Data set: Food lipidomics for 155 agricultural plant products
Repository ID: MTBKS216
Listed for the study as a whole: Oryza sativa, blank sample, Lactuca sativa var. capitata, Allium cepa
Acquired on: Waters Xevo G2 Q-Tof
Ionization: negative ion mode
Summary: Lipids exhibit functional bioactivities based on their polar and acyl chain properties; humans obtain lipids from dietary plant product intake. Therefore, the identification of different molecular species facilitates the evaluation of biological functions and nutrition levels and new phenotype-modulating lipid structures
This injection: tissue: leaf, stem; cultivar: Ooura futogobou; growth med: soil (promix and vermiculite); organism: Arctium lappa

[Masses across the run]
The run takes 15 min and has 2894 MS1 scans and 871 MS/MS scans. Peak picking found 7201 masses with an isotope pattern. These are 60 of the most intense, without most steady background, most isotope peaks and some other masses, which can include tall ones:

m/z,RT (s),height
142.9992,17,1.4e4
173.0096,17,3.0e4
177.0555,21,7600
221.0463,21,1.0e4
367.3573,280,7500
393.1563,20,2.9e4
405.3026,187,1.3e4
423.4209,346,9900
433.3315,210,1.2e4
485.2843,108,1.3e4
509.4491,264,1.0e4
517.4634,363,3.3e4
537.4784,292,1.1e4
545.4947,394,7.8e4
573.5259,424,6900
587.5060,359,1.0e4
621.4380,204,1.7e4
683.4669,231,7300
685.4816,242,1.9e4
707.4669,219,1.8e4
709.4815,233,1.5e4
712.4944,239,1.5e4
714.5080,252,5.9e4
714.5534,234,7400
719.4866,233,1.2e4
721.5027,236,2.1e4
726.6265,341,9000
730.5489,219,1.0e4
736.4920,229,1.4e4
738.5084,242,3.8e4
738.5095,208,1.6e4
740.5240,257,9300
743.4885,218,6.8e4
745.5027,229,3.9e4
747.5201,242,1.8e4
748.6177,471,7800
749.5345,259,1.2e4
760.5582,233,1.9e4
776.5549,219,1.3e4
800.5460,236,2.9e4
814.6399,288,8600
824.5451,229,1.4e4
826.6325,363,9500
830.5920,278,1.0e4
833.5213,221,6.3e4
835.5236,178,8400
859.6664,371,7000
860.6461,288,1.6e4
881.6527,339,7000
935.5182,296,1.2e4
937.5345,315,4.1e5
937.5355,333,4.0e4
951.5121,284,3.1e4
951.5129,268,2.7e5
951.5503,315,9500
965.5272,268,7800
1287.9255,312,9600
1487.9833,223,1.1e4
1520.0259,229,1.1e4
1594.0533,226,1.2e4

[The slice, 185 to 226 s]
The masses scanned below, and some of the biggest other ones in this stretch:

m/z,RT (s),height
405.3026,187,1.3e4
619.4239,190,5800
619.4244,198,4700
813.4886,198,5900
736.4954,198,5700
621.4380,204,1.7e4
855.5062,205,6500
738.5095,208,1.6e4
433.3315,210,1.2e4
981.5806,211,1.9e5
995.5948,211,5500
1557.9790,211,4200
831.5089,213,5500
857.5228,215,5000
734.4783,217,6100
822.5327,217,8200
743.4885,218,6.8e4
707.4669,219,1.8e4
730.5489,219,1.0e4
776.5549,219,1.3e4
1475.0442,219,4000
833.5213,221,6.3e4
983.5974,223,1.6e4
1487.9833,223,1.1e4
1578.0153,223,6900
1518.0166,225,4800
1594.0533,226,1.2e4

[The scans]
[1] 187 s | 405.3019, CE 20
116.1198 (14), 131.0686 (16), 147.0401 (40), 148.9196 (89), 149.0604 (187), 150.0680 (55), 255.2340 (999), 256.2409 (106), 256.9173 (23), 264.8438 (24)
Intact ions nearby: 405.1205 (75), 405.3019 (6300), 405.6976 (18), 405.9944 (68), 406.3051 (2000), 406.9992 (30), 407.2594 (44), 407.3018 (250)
C25H41O4-; most likely C25H42O4 as [M-H]-. No structure assigned. (p = 0.98).
Structure candidates for C25H42O4 [M-H]-, most likely first: 3-(3,4-dihydroxyphenyl)propyl hexadecanoate, CCCCCCCCCCCCCCCC(=O)OCCCc1ccc(O)c(O)c1 0.07; 3-(2,3-dihydroxyphenyl)propyl hexadecanoate, CCCCCCCCCCCCCCCC(=O)OCCCc1cccc(O)c1O 0.05; something else 0.88
Peak formulas, by exact mass: m/z 149.0604 C9H9O2-; m/z 255.2340 C16H31O2-

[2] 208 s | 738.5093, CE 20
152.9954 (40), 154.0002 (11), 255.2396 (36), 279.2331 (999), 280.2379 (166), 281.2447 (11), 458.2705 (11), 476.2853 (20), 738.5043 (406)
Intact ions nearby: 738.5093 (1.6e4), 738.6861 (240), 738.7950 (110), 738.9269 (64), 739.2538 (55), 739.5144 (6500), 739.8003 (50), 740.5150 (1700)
C41H73NO8P-; most likely C41H74NO8P as [M-H]-. No structure assigned. (p = 0.99). Class: Glycerophospholipids.
Peak formulas, by exact mass: m/z 279.2331 C18H31O2-; m/z 738.5043 C41H73NO8P- (precursor)

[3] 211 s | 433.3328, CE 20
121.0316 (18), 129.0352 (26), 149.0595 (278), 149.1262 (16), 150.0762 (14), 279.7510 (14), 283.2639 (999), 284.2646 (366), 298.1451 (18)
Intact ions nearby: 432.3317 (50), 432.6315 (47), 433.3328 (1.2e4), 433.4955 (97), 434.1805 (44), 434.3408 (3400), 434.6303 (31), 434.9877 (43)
Best ion formula, uncertain: C27H45O4-. (p = 0.87).
Peak formulas, by exact mass: m/z 149.0595 C9H9O2-; m/z 283.2639 C18H35O2-

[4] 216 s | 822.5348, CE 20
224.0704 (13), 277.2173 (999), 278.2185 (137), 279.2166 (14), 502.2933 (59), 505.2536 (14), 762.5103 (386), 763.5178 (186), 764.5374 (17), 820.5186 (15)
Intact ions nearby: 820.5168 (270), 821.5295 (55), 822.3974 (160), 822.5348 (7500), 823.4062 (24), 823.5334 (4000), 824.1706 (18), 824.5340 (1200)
Tentatively the lipid PC 36:6 (C44H76NO8P, [M+HCOO]-). (p = 0.61).
Peak formulas, by exact mass: m/z 277.2173 C18H29O2-; m/z 502.2933 C25H45NO7P-; m/z 762.5103 C43H73NO8P- (loss of C2H4O2)

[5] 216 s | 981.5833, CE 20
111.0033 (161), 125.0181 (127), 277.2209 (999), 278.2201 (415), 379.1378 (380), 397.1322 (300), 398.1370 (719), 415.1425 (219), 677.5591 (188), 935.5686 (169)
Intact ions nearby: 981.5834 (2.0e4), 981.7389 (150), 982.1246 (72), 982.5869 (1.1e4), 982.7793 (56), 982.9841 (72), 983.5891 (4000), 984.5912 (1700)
Best ion formula, uncertain: C49H91O15P2-. (p = 0.76) Class: Glycerophospholipids.

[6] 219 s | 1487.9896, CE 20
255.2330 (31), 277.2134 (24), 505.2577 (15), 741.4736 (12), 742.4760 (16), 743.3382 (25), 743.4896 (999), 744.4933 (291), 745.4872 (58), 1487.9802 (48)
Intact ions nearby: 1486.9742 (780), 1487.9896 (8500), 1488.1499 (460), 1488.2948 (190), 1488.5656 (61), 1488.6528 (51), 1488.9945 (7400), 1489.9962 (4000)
Ion formula C80H145O20P2-; adduct and structure open. This ion alone may not settle the call. Much of the strong signal is not assigned to this ion.

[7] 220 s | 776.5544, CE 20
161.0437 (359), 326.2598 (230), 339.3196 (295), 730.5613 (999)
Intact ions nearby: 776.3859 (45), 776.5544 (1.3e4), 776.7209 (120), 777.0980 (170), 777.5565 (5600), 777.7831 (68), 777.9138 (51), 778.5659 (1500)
Best ion formula, uncertain: C41H78NO12-.

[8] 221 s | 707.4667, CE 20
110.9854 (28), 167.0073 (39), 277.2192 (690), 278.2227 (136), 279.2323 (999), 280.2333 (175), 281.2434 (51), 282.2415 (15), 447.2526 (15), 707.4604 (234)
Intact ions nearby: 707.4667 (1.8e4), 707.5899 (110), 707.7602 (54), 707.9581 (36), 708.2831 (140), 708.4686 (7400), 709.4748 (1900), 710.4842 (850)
C40H68O8P-; most likely C40H69O8P as [M-H]-. No structure assigned.

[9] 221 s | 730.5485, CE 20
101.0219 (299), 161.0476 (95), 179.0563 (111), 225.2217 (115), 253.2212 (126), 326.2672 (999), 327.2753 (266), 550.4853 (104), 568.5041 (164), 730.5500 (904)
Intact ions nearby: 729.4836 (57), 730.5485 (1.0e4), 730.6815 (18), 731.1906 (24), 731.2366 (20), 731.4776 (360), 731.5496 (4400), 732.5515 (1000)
C40H76NO10-; most likely C40H77NO10 as [M-H]-. No structure assigned. A better scan would help confirm this. (p = 0.92).
Peak formulas, by exact mass: m/z 179.0563 C6H11O6-; m/z 225.2217 C15H29O-; m/z 326.2672 C19H36NO3-; m/z 550.4853 C34H64NO4-; m/z 730.5500 C40H76NO10- (precursor)

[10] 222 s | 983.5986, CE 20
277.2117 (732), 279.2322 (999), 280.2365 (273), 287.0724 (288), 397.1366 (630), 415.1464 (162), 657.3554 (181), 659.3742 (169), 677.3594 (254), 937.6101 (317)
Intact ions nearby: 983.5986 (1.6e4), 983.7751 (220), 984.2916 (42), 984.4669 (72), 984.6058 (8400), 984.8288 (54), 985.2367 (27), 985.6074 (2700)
Tentatively CCCCCC=CCC=CCCCCCCCC(=O)OCC(COP(=O)(O)OCC(O)COP(=O)(O)O)OC(=O)CCCCCCCCCCCCCCCCCCCCCCC or a related isomer (C48H92O13P2, [M+HCOO]-). (p = 0.50).
Peak formulas, by exact mass: m/z 279.2322 C18H31O2-; m/z 287.0724 C19H11O3-; m/z 657.3554 C30H59O11P2-; m/z 677.3594 C33H59O10P2-

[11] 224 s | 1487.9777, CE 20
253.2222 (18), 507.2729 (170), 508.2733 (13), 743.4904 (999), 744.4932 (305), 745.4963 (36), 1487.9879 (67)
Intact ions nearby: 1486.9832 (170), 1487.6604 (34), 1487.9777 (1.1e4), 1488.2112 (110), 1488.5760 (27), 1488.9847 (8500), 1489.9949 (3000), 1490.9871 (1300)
Ion formula C80H145O20P2-; adduct and structure open. This ion alone may not settle the call. Much of the strong signal is not assigned to this ion.

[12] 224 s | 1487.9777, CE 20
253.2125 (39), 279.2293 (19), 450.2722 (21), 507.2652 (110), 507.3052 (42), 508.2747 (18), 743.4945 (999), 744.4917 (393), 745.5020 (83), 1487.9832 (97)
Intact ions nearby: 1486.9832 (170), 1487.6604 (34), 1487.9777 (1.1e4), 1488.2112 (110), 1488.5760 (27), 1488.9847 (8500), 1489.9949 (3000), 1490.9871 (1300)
Ion formula C80H145O20P2-; adduct and structure open. This ion alone may not settle the call. Much of the strong signal is not assigned to this ion.

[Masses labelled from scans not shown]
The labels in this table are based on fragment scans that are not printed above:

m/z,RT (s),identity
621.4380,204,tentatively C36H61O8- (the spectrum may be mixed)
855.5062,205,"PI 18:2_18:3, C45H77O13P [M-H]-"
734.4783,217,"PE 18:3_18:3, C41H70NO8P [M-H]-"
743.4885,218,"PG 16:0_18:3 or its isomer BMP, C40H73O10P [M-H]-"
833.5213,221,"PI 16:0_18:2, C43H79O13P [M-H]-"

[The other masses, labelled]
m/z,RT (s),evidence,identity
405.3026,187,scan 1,probably C25H42O4 [M-H]-
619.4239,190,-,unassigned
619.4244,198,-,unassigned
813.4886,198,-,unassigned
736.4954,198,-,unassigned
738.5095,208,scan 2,probably C41H74NO8P [M-H]-
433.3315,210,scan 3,tentatively C27H45O4-
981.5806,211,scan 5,tentatively C49H91O15P2-
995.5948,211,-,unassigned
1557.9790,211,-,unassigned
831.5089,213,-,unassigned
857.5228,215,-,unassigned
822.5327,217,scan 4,"tentatively PC 36:6, C44H76NO8P [M+HCOO]-"
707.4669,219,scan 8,probably C40H69O8P [M-H]-
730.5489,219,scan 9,probably C40H77NO10 [M-H]-
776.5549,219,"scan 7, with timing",probably [M+HCOO]- of the molecule that gives 730.5489 (C40H77NO10)
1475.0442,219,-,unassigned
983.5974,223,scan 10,"tentatively CCCCCC=CCC=CCCCCCCCC(=O)OCC(COP(=O)(O)OCC(O)COP(=O)(O)O)OC(=O)CCCCCCCCCCCCCCCCCCCCCCC or an isomer, C48H92O13P2 [M+HCOO]-"
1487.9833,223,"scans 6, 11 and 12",probably C80H145O20P2- (the spectrum may be mixed)
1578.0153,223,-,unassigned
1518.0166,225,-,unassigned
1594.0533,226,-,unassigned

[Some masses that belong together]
- At 219 s, 2 masses probably come from one molecule, C40H77NO10: 730.5489 [M-H]- and 776.5549 [M+HCOO]-.